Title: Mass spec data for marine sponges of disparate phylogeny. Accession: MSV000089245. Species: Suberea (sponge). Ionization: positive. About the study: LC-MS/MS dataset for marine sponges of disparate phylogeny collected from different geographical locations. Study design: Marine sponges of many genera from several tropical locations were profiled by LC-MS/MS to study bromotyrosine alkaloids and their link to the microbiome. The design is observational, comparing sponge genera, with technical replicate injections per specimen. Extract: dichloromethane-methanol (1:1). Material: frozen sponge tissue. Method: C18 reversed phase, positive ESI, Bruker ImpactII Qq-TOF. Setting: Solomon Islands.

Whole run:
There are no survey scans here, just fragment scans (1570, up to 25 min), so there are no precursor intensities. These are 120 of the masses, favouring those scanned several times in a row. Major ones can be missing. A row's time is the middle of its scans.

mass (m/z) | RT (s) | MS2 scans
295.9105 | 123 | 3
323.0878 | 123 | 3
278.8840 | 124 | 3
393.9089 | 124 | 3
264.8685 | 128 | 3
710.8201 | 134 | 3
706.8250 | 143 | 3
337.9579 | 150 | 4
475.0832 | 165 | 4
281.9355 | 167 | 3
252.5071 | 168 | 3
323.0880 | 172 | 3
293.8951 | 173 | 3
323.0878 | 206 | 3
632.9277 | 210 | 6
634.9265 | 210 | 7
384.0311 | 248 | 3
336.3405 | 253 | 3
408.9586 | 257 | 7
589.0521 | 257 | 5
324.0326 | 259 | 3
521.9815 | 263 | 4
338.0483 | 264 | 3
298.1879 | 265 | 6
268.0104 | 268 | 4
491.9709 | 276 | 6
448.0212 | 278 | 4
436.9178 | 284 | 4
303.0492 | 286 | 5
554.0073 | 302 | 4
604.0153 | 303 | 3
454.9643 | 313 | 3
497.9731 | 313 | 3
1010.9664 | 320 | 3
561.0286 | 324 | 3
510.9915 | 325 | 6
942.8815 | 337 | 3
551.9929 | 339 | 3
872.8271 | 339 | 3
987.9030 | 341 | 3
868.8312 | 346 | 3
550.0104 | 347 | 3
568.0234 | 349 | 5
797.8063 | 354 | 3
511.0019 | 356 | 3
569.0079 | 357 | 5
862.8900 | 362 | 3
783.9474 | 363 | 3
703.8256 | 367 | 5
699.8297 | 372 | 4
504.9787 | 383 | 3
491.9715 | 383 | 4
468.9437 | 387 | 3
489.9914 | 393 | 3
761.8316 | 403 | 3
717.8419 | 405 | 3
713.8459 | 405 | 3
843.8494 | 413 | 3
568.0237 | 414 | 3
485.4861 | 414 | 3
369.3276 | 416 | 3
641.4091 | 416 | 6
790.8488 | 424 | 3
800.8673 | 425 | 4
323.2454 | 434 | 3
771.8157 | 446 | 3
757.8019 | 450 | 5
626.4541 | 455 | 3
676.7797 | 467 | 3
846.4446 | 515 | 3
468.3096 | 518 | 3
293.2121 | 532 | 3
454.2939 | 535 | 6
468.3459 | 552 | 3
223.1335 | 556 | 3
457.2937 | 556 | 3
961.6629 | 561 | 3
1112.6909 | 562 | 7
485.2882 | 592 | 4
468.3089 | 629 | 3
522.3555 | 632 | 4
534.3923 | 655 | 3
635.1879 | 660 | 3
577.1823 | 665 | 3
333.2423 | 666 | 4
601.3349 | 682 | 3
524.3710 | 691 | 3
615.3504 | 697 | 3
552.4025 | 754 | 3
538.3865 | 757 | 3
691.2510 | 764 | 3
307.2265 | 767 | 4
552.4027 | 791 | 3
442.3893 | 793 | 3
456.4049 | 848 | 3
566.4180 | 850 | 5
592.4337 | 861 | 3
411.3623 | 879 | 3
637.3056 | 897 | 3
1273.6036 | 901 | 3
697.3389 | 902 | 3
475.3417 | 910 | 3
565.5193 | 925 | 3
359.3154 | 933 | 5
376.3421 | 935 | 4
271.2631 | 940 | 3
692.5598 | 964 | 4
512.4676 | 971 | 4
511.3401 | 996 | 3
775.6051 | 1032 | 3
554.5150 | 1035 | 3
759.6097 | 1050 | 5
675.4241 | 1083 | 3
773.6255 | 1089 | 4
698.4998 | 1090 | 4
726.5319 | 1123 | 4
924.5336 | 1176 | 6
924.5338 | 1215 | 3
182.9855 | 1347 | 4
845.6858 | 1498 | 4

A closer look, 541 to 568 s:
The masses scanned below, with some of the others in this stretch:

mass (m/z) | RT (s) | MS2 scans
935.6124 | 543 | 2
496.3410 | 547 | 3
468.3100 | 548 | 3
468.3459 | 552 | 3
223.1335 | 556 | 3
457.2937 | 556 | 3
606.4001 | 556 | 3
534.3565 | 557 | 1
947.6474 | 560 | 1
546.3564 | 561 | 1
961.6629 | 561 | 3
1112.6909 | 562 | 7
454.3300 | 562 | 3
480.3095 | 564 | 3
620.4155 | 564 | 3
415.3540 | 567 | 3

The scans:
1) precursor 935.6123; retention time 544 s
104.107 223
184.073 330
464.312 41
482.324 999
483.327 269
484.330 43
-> Best ion formula, uncertain: C44H93N2O14P2+. Another ion of the same compound would help confirm this. (p = 0.65).
Peaks:
- 104.107 C5H14NO+
- 184.073 C5H15NO4P+
- 464.312 C23H47NO6P+
- 482.324 C23H49NO7P+

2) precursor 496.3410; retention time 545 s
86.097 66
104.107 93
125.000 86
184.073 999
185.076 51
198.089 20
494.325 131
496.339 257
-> Fragments are those of a lysophosphatidylcholine. Mass fits LPC 16:0, C24H50NO7P, as [M+H]+. The spectrum gives chain length, not branching or attachment site.
Peaks:
- 86.097 C5H12N+
- 104.107 C5H14NO+
- 125.000 C2H6O4P+
- 184.073 C5H15NO4P+
- 496.339 C24H51NO7P+ precursor

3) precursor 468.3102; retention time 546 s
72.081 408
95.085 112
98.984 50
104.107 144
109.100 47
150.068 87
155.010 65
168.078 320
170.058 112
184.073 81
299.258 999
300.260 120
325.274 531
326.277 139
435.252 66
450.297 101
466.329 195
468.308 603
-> The ion is C22H47NO7P+. (p = 0.92). Likely class: Glycerophospholipids. A better scan would help confirm this.
Peaks:
- 72.081 C4H10N+
- 95.085 C7H11+
- 98.984 H4O4P+
- 104.107 C5H14NO+
- 109.100 C8H13+
- 155.010 C3H8O5P+
- 168.078 C5H15NO3P+
- 170.058 C4H13NO4P+
- 184.073 C5H15NO4P+
- 299.258 C18H35O3+
- 325.274 C20H37O3+
- 450.297 C22H45NO6P+ (H2O lost)
- 468.308 C22H47NO7P+ precursor

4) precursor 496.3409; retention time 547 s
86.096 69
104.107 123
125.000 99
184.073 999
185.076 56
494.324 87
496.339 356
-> lysophosphatidylcholine; LPC 16:0; C24H50NO7P; [M+H]+.
Peaks:
- 86.096 C5H12N+
- 104.107 C5H14NO+
- 125.000 C2H6O4P+
- 184.073 C5H15NO4P+
- 496.339 C24H51NO7P+ precursor

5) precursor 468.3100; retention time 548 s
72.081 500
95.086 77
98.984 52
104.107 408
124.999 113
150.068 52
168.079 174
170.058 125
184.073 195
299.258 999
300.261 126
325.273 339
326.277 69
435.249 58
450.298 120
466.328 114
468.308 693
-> The ion is C22H47NO7P+. A better scan would help confirm this. (p = 0.96).
Peaks:
- 72.081 C4H10N+
- 95.086 C7H11+
- 98.984 H4O4P+
- 104.107 C5H14NO+
- 124.999 C2H6O4P+
- 168.079 C5H15NO3P+
- 170.058 C4H13NO4P+
- 184.073 C5H15NO4P+
- 299.258 C18H35O3+
- 325.273 C20H37O3+
- 450.298 C22H45NO6P+ (H2O lost)
- 468.308 C22H47NO7P+ precursor

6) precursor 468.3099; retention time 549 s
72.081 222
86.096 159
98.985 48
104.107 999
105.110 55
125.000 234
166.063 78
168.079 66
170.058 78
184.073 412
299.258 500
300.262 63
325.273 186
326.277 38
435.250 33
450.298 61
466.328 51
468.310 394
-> Fragments are those of a lysophosphatidylcholine. Mass fits LPC 14:0, C22H46NO7P, as [M+H]+.
Peaks:
- 72.081 C4H10N+
- 86.096 C5H12N+
- 98.985 H4O4P+
- 104.107 C5H14NO+
- 125.000 C2H6O4P+
- 166.063 C5H13NO3P+
- 168.079 C5H15NO3P+
- 170.058 C4H13NO4P+
- 184.073 C5H15NO4P+
- 299.258 C18H35O3+
- 325.273 C20H37O3+
- 450.298 C22H45NO6P+ (H2O lost)
- 468.310 C22H47NO7P+ precursor

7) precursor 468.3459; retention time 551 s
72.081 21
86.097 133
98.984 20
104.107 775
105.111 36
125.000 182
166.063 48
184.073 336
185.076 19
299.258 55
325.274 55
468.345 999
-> Likely the lipid LPC O-15:0 (C23H50NO6P, [M+H]+). (p = 0.81).
Peaks:
- 86.097 C5H12N+
- 104.107 C5H14NO+
- 125.000 C2H6O4P+
- 166.063 C5H13NO3P+
- 184.073 C5H15NO4P+
- 299.258 C18H35O3+
- 325.274 C20H37O3+
- 468.345 C23H51NO6P+ precursor

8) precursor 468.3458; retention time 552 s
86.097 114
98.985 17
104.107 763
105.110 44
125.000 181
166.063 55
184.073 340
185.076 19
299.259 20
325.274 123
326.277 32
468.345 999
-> Likely the lipid LPC O-15:0 (C23H50NO6P, [M+H]+). (p = 0.81).
Peaks:
- 86.097 C5H12N+
- 104.107 C5H14NO+
- 125.000 C2H6O4P+
- 166.063 C5H13NO3P+
- 184.073 C5H15NO4P+
- 325.274 C20H37O3+
- 468.345 C23H51NO6P+ precursor

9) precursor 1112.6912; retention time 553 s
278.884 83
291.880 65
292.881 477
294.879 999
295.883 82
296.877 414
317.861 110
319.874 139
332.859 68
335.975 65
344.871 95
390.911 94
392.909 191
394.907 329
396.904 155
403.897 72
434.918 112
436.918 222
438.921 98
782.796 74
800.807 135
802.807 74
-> No annotation.

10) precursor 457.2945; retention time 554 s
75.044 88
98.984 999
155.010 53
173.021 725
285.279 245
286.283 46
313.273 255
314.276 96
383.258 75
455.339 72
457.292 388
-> Likely the lipid LPG O-15:0 (C21H45O8P, [M+H]+). (p = 0.71).
Peaks:
- 75.044 C3H7O2+
- 98.984 H4O4P+
- 155.010 C3H8O5P+
- 173.021 C3H10O6P+
- 285.279 C18H37O2+
- 313.273 C19H37O3+
- 457.292 C21H46O8P+ precursor

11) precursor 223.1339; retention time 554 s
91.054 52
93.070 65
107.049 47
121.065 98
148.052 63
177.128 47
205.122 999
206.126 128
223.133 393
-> C13H19O3+; most likely C13H18O3 as [M+H]+. No structure assigned. (p = 0.98).
Candidates for C13H18O3 [M+H]+, with the chance of each:
- 1-(2,6-dihydroxy-4-pentylphenyl)ethanone, CCCCCc1cc(O)c(C(C)=O)c(O)c1 (8%)
- 2-hydroxy-3-methyl-5-(3-methylbutyl)benzoic acid, Cc1cc(CCC(C)C)cc(C(=O)O)c1O (4%)
- 1-(2,4-dihydroxy-3-pentylphenyl)ethanone, CCCCCc1c(O)ccc(C(C)=O)c1O (3%)
- something else (85%)
Peaks:
- 91.054 C7H7+
- 93.070 C7H9+
- 107.049 C7H7O+
- 121.065 C8H9O+
- 177.128 C12H17O+ (CH2O2 lost)
- 205.122 C13H17O2+ (H2O lost)
- 223.133 C13H19O3+ precursor

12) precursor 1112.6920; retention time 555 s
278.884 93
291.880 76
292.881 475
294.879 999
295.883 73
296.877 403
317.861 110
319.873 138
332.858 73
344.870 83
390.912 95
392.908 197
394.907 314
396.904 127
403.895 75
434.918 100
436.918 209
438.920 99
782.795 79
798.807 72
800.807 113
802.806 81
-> No confident match or formula.

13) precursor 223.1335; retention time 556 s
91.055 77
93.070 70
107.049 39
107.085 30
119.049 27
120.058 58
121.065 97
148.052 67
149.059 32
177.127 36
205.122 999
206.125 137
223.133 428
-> Level 3: related to the [M+H]+ ion of 1-[4-hydroxy-3-(2-hydroxyethyl)phenyl]ethanone, CC(=O)c1ccc(O)c(CCO)c1, with +C3H6 (+42.0470 Da). Likely C13H18O3, observed as [M+H]+. The link is tentative.
Peaks:
- 91.055 C7H7+
- 121.065 C8H9O+
- 177.127 C12H17O+ (CH2O2 lost)
- 205.122 C13H17O2+ (H2O lost)
- 223.133 C13H19O3+ precursor

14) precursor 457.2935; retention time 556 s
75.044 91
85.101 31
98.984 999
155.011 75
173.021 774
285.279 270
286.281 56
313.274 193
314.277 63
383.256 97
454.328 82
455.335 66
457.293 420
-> Likely the lipid LPG O-15:0 (C21H45O8P, [M+H]+). (p = 0.72).
Peaks:
- 75.044 C3H7O2+
- 98.984 H4O4P+
- 155.011 C3H8O5P+
- 173.021 C3H10O6P+
- 285.279 C18H37O2+
- 313.274 C19H37O3+
- 383.256 C18H40O6P+ (C3H6O2 lost)
- 457.293 C21H46O8P+ precursor

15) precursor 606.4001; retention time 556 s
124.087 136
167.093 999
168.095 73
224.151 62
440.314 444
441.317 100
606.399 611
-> Small ions: 124.087 C6H10N3+.

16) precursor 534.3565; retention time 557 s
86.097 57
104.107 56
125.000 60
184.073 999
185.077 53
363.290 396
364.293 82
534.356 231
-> Fragments are those of a lysophosphatidylcholine. Mass fits LPC 19:2, C27H52NO7P, as [M+H]+. The chain is known only by its carbons and double bonds.
Peaks:
- 86.097 C5H12N+
- 104.107 C5H14NO+
- 125.000 C2H6O4P+
- 184.073 C5H15NO4P+
- 363.290 C23H39O3+
- 534.356 C27H53NO7P+ precursor

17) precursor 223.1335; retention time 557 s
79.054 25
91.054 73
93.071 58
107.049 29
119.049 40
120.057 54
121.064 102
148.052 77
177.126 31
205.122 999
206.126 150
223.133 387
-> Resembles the [M+H]+ spectrum of 1-[4-hydroxy-3-(2-hydroxyethyl)phenyl]ethanone (CC(=O)c1ccc(O)c(CCO)c1, m/z 181.0859); the precursor differs by +C3H6. Likely C13H18O3, observed as [M+H]+. The link is tentative.
Peaks:
- 91.054 C7H7+
- 121.064 C8H9O+
- 177.126 C12H17O+ (CH2O2 lost)
- 205.122 C13H17O2+ (H2O lost)
- 223.133 C13H19O3+ precursor

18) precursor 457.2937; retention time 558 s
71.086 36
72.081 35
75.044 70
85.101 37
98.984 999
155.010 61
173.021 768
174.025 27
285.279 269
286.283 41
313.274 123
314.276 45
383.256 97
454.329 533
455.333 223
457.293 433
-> Tentatively the lipid LPG O-15:0 (C21H45O8P, [M+H]+). (p = 0.70).
Peaks:
- 75.044 C3H7O2+
- 98.984 H4O4P+
- 155.010 C3H8O5P+
- 173.021 C3H10O6P+
- 285.279 C18H37O2+
- 313.274 C19H37O3+
- 383.256 C18H40O6P+ (C3H6O2 lost)
- 457.293 C21H46O8P+ precursor

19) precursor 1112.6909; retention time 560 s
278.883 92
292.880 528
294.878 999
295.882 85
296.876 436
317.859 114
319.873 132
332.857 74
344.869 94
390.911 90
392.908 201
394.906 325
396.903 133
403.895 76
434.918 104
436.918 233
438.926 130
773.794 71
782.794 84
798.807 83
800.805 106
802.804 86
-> No annotation.

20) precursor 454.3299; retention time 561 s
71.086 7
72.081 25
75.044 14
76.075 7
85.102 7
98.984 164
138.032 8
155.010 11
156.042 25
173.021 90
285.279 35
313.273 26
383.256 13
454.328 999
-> Tentatively CCCCCCCCCCCCCCCCOCC(O)COP(=O)(O)OCCNC or a related isomer (C22H48NO6P, [M+H]+). (p = 0.50). Likely class: Glycerophospholipids.
Candidates for C22H48NO6P [M+H]+, with the chance of each:
- CCCCCCCCCCCCCCCCOCC(O)COP(=O)(O)OCCNC (21%)
- something else (79%)
Peaks:
- 71.086 C5H11+
- 72.081 C4H10N+
- 75.044 C3H7O2+
- 76.075 C3H10NO+
- 85.102 C6H13+
- 98.984 H4O4P+
- 138.032 C3H9NO3P+
- 155.010 C3H8O5P+
- 156.042 C3H11NO4P+
- 173.021 C3H10O6P+
- 285.279 C18H37O2+
- 313.273 C19H37O3+
- 383.256 C18H40O6P+ (C4H9N lost)
- 454.328 C22H49NO6P+ precursor

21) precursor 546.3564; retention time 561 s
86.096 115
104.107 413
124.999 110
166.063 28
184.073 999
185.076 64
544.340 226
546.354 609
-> [M+H]+ of LPC 20:3, C28H52NO7P (rule-based lipid annotation).
Peaks:
- 86.096 C5H12N+
- 104.107 C5H14NO+
- 124.999 C2H6O4P+
- 184.073 C5H15NO4P+
- 546.354 C28H53NO7P+ precursor

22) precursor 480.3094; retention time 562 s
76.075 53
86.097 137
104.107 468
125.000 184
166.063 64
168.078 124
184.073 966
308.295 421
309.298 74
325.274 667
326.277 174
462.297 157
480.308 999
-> [M+H]+ of LPC 15:1, C23H46NO7P (rule-based lipid annotation).
Peaks:
- 76.075 C3H10NO+
- 86.097 C5H12N+
- 104.107 C5H14NO+
- 125.000 C2H6O4P+
- 166.063 C5H13NO3P+
- 168.078 C5H15NO3P+
- 184.073 C5H15NO4P+
- 308.295 C20H38NO+
- 325.274 C20H37O3+
- 462.297 C23H45NO6P+ (H2O lost)
- 480.308 C23H47NO7P+ precursor

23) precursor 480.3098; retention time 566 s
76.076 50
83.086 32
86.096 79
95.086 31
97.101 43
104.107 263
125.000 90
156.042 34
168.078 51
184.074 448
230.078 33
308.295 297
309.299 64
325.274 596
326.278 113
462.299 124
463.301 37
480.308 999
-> lysophosphatidylcholine; LPC 15:1; C23H46NO7P; [M+H]+.
Peaks:
- 76.076 C3H10NO+
- 83.086 C6H11+
- 86.096 C5H12N+
- 95.086 C7H11+
- 97.101 C7H13+
- 104.107 C5H14NO+
- 125.000 C2H6O4P+
- 156.042 C3H11NO4P+
- 168.078 C5H15NO3P+
- 184.074 C5H15NO4P+
- 230.078 C6H17NO6P+
- 308.295 C20H38NO+
- 325.274 C20H37O3+
- 462.299 C23H45NO6P+ (H2O lost)
- 480.308 C23H47NO7P+ precursor

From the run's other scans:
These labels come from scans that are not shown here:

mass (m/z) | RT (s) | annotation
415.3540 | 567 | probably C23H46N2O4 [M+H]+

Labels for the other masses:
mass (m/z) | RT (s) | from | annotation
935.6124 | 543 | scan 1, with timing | probably [2M+H]+ of the molecule that gives 468.3100 (LPC 14:0)
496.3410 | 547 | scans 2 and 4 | LPC 16:0, C24H50NO7P [M+H]+
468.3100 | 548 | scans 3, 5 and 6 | LPC 14:0, C22H46NO7P [M+H]+
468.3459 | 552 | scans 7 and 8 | likely LPC O-15:0, C23H50NO6P [M+H]+
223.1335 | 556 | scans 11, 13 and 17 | probably C13H18O3 [M+H]+
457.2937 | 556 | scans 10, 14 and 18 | likely LPG O-15:0, C21H45O8P [M+H]+
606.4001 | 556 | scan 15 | not assigned
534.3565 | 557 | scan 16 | LPC 19:2, C27H52NO7P [M+H]+
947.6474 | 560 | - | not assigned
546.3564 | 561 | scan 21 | LPC 20:3, C28H52NO7P [M+H]+
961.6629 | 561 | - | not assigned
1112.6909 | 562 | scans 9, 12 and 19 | not assigned
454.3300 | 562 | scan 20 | tentatively CCCCCCCCCCCCCCCCOCC(O)COP(=O)(O)OCCNC or an isomer, C22H48NO6P [M+H]+
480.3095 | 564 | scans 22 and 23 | LPC 15:1, C23H46NO7P [M+H]+
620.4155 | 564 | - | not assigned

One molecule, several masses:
- At 548 s, 2 masses probably come from one molecule, LPC 14:0 (C22H46NO7P): 468.3100 [M+H]+ and 935.6124 [2M+H]+.